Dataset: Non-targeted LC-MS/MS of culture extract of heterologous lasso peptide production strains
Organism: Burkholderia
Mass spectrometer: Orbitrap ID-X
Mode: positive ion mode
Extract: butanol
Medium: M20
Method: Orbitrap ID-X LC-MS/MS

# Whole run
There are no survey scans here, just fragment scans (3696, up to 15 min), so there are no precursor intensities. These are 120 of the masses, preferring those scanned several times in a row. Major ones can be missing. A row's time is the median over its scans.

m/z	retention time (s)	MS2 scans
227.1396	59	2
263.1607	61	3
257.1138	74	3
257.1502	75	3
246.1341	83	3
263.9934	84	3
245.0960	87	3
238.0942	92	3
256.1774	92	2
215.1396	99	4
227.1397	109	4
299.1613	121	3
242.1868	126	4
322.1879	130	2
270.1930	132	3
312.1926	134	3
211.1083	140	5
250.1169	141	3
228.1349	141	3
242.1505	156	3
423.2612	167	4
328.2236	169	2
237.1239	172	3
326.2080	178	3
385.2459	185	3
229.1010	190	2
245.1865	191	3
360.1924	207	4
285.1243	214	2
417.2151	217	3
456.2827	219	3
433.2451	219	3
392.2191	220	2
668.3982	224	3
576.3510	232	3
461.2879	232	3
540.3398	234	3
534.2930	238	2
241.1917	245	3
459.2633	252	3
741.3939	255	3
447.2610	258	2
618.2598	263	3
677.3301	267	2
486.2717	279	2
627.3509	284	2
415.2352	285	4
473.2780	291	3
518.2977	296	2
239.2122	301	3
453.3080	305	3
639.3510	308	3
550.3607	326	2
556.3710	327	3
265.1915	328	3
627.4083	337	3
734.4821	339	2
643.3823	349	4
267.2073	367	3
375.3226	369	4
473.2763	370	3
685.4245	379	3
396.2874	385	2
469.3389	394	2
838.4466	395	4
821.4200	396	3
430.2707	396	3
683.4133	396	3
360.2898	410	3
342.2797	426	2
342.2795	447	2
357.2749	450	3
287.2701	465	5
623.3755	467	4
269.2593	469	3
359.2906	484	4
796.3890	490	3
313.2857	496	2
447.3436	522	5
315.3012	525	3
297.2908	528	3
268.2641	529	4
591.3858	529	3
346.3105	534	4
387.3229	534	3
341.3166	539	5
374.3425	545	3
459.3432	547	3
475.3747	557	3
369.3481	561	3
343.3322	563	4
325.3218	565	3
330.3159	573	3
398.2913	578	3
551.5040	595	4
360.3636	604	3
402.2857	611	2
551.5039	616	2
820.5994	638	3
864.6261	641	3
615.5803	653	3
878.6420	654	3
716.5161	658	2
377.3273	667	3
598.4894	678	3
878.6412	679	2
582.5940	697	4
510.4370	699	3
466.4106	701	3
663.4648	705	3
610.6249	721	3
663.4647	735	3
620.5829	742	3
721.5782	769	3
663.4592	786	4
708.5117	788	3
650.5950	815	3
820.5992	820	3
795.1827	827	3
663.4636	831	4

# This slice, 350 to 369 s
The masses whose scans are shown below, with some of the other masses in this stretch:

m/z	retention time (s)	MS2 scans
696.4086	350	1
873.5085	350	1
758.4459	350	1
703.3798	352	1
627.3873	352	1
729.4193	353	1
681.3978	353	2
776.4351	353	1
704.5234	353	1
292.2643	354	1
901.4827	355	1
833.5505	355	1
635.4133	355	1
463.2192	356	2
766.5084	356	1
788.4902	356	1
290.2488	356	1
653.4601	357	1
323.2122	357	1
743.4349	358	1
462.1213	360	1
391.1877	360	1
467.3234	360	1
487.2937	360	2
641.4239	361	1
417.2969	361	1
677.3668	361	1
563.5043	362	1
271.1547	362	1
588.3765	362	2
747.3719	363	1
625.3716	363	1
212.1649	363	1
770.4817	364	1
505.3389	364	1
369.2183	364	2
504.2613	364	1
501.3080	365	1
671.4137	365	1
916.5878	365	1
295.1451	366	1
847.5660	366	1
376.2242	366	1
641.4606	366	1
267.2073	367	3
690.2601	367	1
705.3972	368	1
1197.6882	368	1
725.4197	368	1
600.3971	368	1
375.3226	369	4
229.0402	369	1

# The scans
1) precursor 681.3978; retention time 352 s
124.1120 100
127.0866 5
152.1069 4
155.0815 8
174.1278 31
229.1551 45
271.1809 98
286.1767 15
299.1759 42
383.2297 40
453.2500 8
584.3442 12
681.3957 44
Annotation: Ion C36H53N6O7+, likely [M+H]+ of C36H52N6O7; structure open.
Peak assignments: 681.3957 C36H53N6O7+ (precursor); 584.3442 C31H46N5O6+ (loss of C5H7NO); 453.2500 C25H33N4O4+; 383.2297 C18H31N4O5+; 299.1759 C18H23N2O2+; 286.1767 C13H24N3O4+; 271.1809 C17H23N2O+; 229.1551 C11H21N2O3+; 174.1278 C12H16N+; 155.0815 C7H11N2O2+; 152.1069 C9H14NO+; 127.0866 C6H11N2O+; 124.1120 C8H14N+

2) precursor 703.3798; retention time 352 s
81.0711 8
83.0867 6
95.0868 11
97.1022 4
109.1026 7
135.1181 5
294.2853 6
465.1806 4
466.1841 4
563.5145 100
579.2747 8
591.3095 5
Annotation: Appears at about the same time as scan 1, and the two masses fit one molecule, C36H52N6O7, as [M+H]+ there and [M+Na]+ here. So this ion is probably C36H52N6NaO7+.

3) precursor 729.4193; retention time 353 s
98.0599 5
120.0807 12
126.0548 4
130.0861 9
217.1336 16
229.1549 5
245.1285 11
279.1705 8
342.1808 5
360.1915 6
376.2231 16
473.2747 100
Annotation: Ion C37H57N6O9+, likely [M+H]+ of C37H56N6O9; structure open. Class: Polypeptides.
Peak assignments: 376.2231 C20H30N3O4+; 360.1915 C19H26N3O4+; 342.1808 C19H24N3O3+; 279.1705 C15H23N2O3+; 245.1285 C14H17N2O2+; 229.1549 C11H21N2O3+; 217.1336 C13H17N2O+; 130.0861 C6H12NO2+; 126.0548 C6H8NO2+; 120.0807 C8H10N+; 98.0599 C5H8NO+

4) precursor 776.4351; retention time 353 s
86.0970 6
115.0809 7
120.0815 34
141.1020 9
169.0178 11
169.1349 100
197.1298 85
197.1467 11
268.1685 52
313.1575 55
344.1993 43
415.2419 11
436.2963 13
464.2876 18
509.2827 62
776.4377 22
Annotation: Ion C41H58N7O8+, likely [M+H]+ of C41H57N7O8; structure open. Class: Polypeptides.
Peak assignments: 776.4377 C41H58N7O8+ (precursor); 464.2876 C23H38N5O5+; 436.2963 C27H38N3O2+; 415.2419 C32H31+; 141.1020 C7H13N2O+; 120.0815 C8H10N+; 86.0970 C5H12N+

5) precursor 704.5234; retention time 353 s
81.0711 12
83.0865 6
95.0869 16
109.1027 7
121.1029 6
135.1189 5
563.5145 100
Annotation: Composition C38H75NO8P+; not identified further. Class: Glycerophospholipids.
Peak assignments: 563.5145 C33H72O4P+ (loss of C5H3NO4); 83.0865 C6H11+

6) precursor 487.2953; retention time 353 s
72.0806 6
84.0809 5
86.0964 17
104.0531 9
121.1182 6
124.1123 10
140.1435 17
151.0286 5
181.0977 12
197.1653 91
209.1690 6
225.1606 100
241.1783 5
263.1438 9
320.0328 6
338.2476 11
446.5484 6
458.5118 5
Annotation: Best ion formula, uncertain: C26H39N4O5+. A better scan would help confirm this.
Peak assignments: 338.2476 C23H32NO+ (loss of C3H7N3O4); 263.1438 C19H19O+; 225.1606 C12H21N2O2+; 197.1653 C11H21N2O+; 181.0977 C9H13N2O2+; 140.1435 C9H18N+; 124.1123 C8H14N+; 86.0964 C5H12N+; 84.0809 C5H10N+; 72.0806 C4H10N+

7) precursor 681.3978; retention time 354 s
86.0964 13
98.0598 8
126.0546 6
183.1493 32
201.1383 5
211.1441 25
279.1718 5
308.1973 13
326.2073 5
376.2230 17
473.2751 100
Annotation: Best ion formula, uncertain: C36H53N6O7+.
Peak assignments: 473.2751 C25H37N4O5+; 376.2230 C20H30N3O4+; 326.2073 C16H28N3O4+; 308.1973 C16H26N3O3+; 279.1718 C15H23N2O3+; 211.1441 C11H19N2O2+; 201.1383 C13H17N2+; 183.1493 C10H19N2O+; 126.0546 C6H8NO2+; 98.0598 C5H8NO+; 86.0964 C5H12N+

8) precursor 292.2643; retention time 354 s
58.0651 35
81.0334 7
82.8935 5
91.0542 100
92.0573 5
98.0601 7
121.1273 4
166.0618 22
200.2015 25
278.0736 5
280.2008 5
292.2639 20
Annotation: Ion C19H34NO+, likely [M]+ of C19H34NO; structure open. Class: Benzene and substituted derivatives.
Candidates for C19H34NO [M]+, with the chance of each: 22% C[N+](C)(CCCCCCCCCCO)Cc1ccccc1 (in silico); 78% none of these
Peak assignments: 292.2639 C19H34NO+ (precursor); 200.2015 C12H26NO+ (loss of C7H8); 98.0601 C5H8NO+ (loss of C14H26); 91.0542 C7H7+; 81.0334 C5H5O+; 58.0651 C3H8N+

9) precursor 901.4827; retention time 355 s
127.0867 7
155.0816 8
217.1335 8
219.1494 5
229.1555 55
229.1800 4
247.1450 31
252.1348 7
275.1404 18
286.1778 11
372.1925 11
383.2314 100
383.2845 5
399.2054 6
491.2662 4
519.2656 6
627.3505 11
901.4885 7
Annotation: Ion C47H65N8O10+, likely [M+H]+ of C47H64N8O10; structure open. Class: Carboxylic acids and derivatives. A better scan would help confirm this.
Peak assignments: 901.4885 C47H65N8O10+ (precursor); 286.1778 C14H20N7+; 275.1404 C15H19N2O3+; 252.1348 C12H18N3O3+; 247.1450 C14H19N2O2+; 229.1800 C13H25O3+; 229.1555 C11H21N2O3+; 219.1494 C13H19N2O+; 217.1335 C13H17N2O+; 155.0816 C7H11N2O2+; 127.0867 C6H11N2O+

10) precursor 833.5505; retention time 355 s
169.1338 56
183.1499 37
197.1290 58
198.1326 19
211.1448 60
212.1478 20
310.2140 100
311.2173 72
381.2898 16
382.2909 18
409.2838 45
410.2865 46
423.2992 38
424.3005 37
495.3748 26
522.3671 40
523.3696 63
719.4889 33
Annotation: By mass alone: 169.1338 C9H17N2O+. No formula scored well. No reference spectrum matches.

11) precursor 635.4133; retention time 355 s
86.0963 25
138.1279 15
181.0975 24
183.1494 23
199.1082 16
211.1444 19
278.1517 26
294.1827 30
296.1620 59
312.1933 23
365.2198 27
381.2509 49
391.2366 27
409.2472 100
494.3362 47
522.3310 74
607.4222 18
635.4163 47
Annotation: By mass alone: 138.1279 C9H16N+, 86.0963 C5H12N+. Possible markers: 86.0963 (leucine or isoleucine immonium). No formula scored well. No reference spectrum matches.

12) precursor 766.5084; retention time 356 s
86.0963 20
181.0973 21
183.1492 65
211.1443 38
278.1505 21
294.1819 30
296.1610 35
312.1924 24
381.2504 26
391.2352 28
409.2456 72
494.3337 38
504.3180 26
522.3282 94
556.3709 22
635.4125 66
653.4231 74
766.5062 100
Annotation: Ion C38H68N7O9+, likely [M+H]+ of C38H67N7O9; structure open.
Peak assignments: 766.5062 C38H68N7O9+ (precursor); 653.4231 C32H57N6O8+ (loss of C6H11NO); 556.3709 C27H50N5O7+; 522.3282 C26H44N5O6+; 409.2456 C20H33N4O5+; 391.2352 C20H31N4O4+; 381.2504 C19H33N4O4+; 294.1819 C15H24N3O3+; 278.1505 C14H20N3O3+; 211.1443 C11H19N2O2+; 183.1492 C10H19N2O+; 181.0973 C9H13N2O2+; 86.0963 C5H12N+

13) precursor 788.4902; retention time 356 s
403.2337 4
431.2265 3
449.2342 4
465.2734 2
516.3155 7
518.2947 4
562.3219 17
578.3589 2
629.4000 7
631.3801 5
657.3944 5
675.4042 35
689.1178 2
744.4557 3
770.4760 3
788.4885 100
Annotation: Elutes with scan 12, and the two masses fit one molecule, C38H67N7O9, as [M+H]+ there and [M+Na]+ here. The ion is then C38H67N7NaO9+.
Peak assignments: 788.4885 C38H67N7NaO9+ (precursor); 770.4760 C38H65N7NaO8+ (loss of H2O); 675.4042 C32H56N6NaO8+ (loss of C6H11NO); 465.2734 C26H38N2NaO4+

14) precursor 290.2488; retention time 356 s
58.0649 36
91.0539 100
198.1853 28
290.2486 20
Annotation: Ion C19H32NO+, likely [M]+ of C19H32NO; structure open. Class: Benzene and substituted derivatives.
Candidates for C19H32NO [M]+, with the chance of each: 23% CC(=O)CCCCCCCC[N+](C)(C)Cc1ccccc1 (in silico); 77% none of these
Peak assignments: 290.2486 C19H32NO+ (precursor); 198.1853 C12H24NO+ (loss of C7H8); 91.0539 C7H7+ (loss of C12H25NO); 58.0649 C3H8N+

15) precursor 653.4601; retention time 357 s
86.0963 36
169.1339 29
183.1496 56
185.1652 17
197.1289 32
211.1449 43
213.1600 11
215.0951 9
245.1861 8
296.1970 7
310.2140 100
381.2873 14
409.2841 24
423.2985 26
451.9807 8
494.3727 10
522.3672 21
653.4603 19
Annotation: Ion C33H61N6O7+, likely [M+H]+ of C33H60N6O7; structure open.
Peak assignments: 653.4603 C33H61N6O7+ (precursor); 494.3727 C31H48N3O2+; 409.2841 C23H39NO5+•; 296.1970 C15H26N3O3+; 245.1861 C12H25N2O3+; 213.1600 C11H21N2O2+; 211.1449 C11H19N2O2+; 197.1289 C10H17N2O2+; 185.1652 C10H21N2O+; 183.1496 C10H19N2O+; 169.1339 C9H17N2O+; 86.0963 C5H12N+

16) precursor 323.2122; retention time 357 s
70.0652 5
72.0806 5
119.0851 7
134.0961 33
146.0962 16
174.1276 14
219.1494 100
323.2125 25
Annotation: Composition C21H27N2O+; not identified further.
Peak assignments: 323.2125 C21H27N2O+ (precursor); 219.1494 C13H19N2O+ (loss of C8H8); 174.1276 C12H16N+ (loss of C9H11NO); 146.0962 C10H12N+ (loss of C11H15NO); 134.0961 C9H12N+ (loss of C12H15NO); 119.0851 C9H11+; 72.0806 C4H10N+; 70.0652 C4H8N+

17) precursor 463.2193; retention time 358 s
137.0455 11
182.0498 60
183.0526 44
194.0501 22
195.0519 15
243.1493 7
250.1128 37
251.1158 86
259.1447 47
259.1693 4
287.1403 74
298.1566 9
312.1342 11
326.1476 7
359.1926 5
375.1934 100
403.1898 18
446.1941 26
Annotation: Best ion formula, uncertain: C22H31N4O7+. A better scan would help confirm this.
Peak assignments: 446.1941 C22H28N3O7+ (loss of NH3); 359.1926 C15H27N4O6+ (loss of C7H4O); 312.1342 C17H18N3O3+ (loss of C5H13NO4); 287.1403 C16H19N2O3+ (loss of C6H12N2O4); 259.1693 C17H23O2+; 259.1447 C15H19N2O2+; 251.1158 C13H17NO4+•; 243.1493 C15H19N2O+; 195.0519 C7H7N4O3+; 183.0526 C8H9NO4+•

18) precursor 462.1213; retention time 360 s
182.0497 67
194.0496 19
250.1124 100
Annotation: [M+H]+ of C16H24N5O7PS, probably 2-methylthio-N(6)-dimethylallyladenine 5'-monophosphate, CSc1nc(NCC=C(C)C)c2ncn(C3OC(COP(=O)(O)O)C(O)C3O)c2n1. Class: Purine nucleotides.
Candidates for C16H24N5O7PS [M+H]+, with the chance of each: 76% 2-methylthio-N(6)-dimethylallyladenine 5'-monophosphate, CSc1nc(NCC=C(C)C)c2ncn(C3OC(COP(=O)(O)O)C(O)C3O)c2n1; 24% none of these
Peak assignments: 250.1124 C11H16N5S+; 194.0496 C7H8N5S+; 182.0497 C6H8N5S+

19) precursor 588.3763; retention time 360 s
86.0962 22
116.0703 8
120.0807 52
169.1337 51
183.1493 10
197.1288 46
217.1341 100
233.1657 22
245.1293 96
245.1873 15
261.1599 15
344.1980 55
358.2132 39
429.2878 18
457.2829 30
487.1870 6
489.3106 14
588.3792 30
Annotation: [M+H]+ of C31H49N5O6; a weak lead is CCC(C)C(NC(=O)C1CCCN1C(=O)C(N)Cc1ccccc1)C(=O)NC(CC(C)C)C(=O)NC(C(=O)O)C(C)C or something close to it. Class: Polypeptides.
Peak assignments: 588.3792 C31H50N5O6+ (precursor); 358.2132 C20H28N3O3+; 344.1980 C19H26N3O3+; 261.1599 C15H21N2O2+; 245.1293 C14H17N2O2+; 233.1657 C14H21N2O+; 217.1341 C13H17N2O+; 197.1288 C10H17N2O2+; 183.1493 C10H19N2O+; 169.1337 C9H17N2O+; 120.0807 C8H10N+; 116.0703 C5H10NO2+; 86.0962 C5H12N+

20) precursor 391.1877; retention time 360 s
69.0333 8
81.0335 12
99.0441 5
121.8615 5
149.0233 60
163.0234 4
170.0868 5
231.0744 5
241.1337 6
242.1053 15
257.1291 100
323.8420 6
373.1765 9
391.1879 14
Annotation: Composition C20H27N2O6+; not identified further. A better scan would help confirm this.
Peak assignments: 391.1879 C20H27N2O6+ (precursor); 373.1765 C20H25N2O5+ (loss of H2O); 257.1291 C15H17N2O2+ (loss of C5H10O4); 242.1053 C14H14N2O2+•; 241.1337 C15H17N2O+ (loss of C5H10O5); 163.0234 C5H7O6+; 149.0233 C8H5O3+; 99.0441 C5H7O2+; 81.0335 C5H5O+; 69.0333 C4H5O+

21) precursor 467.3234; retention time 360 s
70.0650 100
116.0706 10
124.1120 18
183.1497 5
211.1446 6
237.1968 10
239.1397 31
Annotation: Tentative formulas, best first: C24H43N4O5+, score 0.51. If right, neutral C24H42N4O5, [M+H]+. If C24H43N4O5+: peaks explained: 239.1397 C12H19N2O3+, 237.1968 C14H25N2O+, 211.1446 C11H19N2O2+, 183.1497 C10H19N2O+, 124.1120 C8H14N+, 116.0706 C5H10NO2+, 70.0650 C4H8N+. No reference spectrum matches.

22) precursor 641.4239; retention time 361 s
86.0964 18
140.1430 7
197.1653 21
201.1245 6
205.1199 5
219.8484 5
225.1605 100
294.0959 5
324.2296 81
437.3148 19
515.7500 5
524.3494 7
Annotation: By mass alone: 140.1430 C9H18N+, 86.0964 C5H12N+. Possible markers: 86.0964 (leucine or isoleucine immonium). No formula scored well. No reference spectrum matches.

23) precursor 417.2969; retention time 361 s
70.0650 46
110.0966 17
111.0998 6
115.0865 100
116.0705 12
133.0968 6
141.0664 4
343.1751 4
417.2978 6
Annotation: Tentative formulas, best first: C21H41N2O6+, score 0.82. If right, neutral C21H40N2O6, [M+H]+. If C21H41N2O6+: assigned product ions: 141.0664 C6H9N2O2+, 133.0968 C5H13N2O2+, 116.0705 C5H10NO2+, 115.0865 C5H11N2O+, 110.0966 C7H12N+, 70.0650 C4H8N+. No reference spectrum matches.

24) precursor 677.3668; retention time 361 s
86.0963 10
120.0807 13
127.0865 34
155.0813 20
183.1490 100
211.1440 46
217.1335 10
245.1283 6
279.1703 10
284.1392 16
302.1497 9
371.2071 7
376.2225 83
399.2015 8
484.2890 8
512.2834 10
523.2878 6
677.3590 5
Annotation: Ion C36H49N6O7+, likely [M+H]+ of C36H48N6O7; structure open. Class: Polypeptides.
Peak assignments: 677.3590 C36H49N6O7+ (precursor); 523.2878 C24H39N6O7+ (loss of C12H10); 512.2834 C34H34N5+; 399.2015 C21H27N4O4+; 376.2225 C20H30N3O4+; 302.1497 C16H20N3O3+; 284.1392 C16H18N3O2+; 279.1703 C15H23N2O3+; 245.1283 C14H17N2O2+; 217.1335 C13H17N2O+; 211.1440 C11H19N2O2+; 183.1490 C10H19N2O+; 155.0813 C7H11N2O2+; 127.0865 C6H11N2O+; 120.0807 C8H10N+; 86.0963 C5H12N+

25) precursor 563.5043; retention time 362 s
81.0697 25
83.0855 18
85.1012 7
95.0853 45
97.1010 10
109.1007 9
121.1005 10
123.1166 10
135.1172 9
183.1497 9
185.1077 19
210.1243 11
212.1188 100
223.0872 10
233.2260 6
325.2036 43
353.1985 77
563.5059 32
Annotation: Best ion formula, uncertain: C36H67O4+.

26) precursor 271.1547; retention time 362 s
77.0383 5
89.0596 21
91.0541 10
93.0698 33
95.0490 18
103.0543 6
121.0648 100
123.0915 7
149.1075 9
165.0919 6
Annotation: [M+H]+ of C14H22O5, probably 2-[2-[2-(2-phenoxyethoxy)ethoxy]ethoxy]ethanol, OCCOCCOCCOCCOc1ccccc1. Class: Phenol ethers.
Candidates for C14H22O5 [M+H]+, with the chance of each: 75% 2-[2-[2-(2-phenoxyethoxy)ethoxy]ethoxy]ethanol, OCCOCCOCCOCCOc1ccccc1; 25% none of these
Peak assignments: 165.0919 C10H13O2+ (loss of C4H10O3); 121.0648 C8H9O+ (loss of C6H14O4); 103.0543 C8H7+; 95.0490 C6H7O+ (loss of C8H16O4); 93.0698 C7H9+ (loss of C7H14O5); 91.0541 C7H7+ (loss of C7H16O5); 89.0596 C4H9O2+ (loss of C10H14O3); 77.0383 C6H5+ phenyl

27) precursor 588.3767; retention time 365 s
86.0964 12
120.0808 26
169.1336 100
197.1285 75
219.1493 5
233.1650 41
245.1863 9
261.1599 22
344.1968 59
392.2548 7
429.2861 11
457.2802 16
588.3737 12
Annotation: [M+H]+ of C31H49N5O6; a weak lead is CCC(C)C(NC(=O)C1CCCN1C(=O)C(N)Cc1ccccc1)C(=O)NC(CC(C)C)C(=O)NC(C(=O)O)C(C)C or something close to it. Class: Polypeptides.
Peak assignments: 588.3737 C31H50N5O6+ (precursor); 457.2802 C25H37N4O4+ (loss of C6H13NO2); 429.2861 C24H37N4O3+ (loss of C7H13NO3); 392.2548 C21H34N3O4+ (loss of C10H16N2O2); 344.1968 C19H26N3O3+; 261.1599 C15H21N2O2+; 245.1863 C12H25N2O3+; 233.1650 C14H21N2O+; 219.1493 C13H19N2O+; 197.1285 C10H17N2O2+; 169.1336 C9H17N2O+; 120.0808 C8H10N+; 86.0964 C5H12N+

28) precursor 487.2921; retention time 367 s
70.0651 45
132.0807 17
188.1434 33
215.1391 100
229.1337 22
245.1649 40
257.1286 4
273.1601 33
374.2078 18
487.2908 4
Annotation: Ion C26H39N4O5+, likely [M+H]+ of C26H38N4O5; structure open.
Peak assignments: 487.2908 C26H39N4O5+ (precursor); 374.2078 C20H28N3O4+ (loss of C6H11NO); 273.1601 C16H21N2O2+; 257.1286 C15H17N2O2+; 245.1649 C15H21N2O+; 229.1337 C14H17N2O+; 215.1391 C10H19N2O3+; 188.1434 C13H18N+; 132.0807 C9H10N+; 70.0651 C4H8N+

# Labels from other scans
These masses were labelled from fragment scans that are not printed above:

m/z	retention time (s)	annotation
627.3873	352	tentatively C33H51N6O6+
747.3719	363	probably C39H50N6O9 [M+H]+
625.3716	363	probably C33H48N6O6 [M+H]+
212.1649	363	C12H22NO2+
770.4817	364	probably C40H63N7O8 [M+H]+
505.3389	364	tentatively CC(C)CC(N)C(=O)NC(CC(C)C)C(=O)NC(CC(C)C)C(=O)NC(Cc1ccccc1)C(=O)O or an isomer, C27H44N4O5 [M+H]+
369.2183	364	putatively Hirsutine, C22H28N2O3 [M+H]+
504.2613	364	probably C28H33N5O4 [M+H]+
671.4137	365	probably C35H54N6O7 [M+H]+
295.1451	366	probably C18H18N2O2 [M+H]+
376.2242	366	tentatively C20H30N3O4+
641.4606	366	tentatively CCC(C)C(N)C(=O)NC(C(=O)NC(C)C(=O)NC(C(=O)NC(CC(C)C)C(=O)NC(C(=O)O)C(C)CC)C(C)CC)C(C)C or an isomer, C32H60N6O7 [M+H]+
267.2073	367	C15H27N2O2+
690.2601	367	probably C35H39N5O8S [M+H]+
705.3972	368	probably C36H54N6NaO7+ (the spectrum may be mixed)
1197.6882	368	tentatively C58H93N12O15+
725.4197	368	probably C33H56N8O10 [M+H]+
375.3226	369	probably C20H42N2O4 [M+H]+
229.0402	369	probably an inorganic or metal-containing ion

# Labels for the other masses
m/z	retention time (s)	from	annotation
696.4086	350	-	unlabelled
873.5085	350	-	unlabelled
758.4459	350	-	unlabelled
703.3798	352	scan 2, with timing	probably [M+Na]+ of the molecule that gives 681.3978 (C36H52N6O7)
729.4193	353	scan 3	probably C37H56N6O9 [M+H]+
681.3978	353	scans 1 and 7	probably C36H52N6O7 [M+H]+
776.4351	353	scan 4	probably C41H57N7O8 [M+H]+
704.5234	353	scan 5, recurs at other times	C38H75NO8P+ (perhaps background, or a peak's tail)
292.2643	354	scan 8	probably C19H34NO [M]+
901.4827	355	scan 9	probably C47H64N8O10 [M+H]+
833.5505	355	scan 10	unlabelled
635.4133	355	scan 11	unlabelled
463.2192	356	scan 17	tentatively C22H31N4O7+
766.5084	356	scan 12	probably C38H67N7O9 [M+H]+
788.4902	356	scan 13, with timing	probably [M+Na]+ of the molecule that gives 766.5084 (C38H67N7O9)
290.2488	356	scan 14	probably C19H32NO [M]+
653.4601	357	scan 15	probably C33H60N6O7 [M+H]+
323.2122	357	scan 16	C21H27N2O+
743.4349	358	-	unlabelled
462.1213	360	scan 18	likely 2-methylthio-N(6)-dimethylallyladenine 5'-monophosphate, C16H24N5O7PS [M+H]+
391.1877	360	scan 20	probably C20H27N2O6+
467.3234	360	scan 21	unlabelled
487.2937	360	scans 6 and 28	probably C26H38N4O5 [M+H]+
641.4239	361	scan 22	unlabelled
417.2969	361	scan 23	unlabelled
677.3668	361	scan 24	probably C36H48N6O7 [M+H]+
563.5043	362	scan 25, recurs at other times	tentatively C36H67O4+ (perhaps background, or a peak's tail)
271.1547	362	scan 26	likely 2-[2-[2-(2-phenoxyethoxy)ethoxy]ethoxy]ethanol, C14H22O5 [M+H]+, usually a lab contaminant
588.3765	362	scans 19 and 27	tentatively CCC(C)C(NC(=O)C1CCCN1C(=O)C(N)Cc1ccccc1)C(=O)NC(CC(C)C)C(=O)NC(C(=O)O)C(C)C or an isomer, C31H49N5O6 [M+H]+
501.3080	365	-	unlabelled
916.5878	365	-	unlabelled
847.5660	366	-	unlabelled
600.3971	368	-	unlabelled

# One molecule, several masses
- At 353 s, 2 masses probably come from one molecule, C36H52N6O7: 681.3978 [M+H]+ and 703.3798 [M+Na]+.
- At 356 s, 2 masses probably come from one molecule, C38H67N7O9: 766.5084 [M+H]+ and 788.4902 [M+Na]+.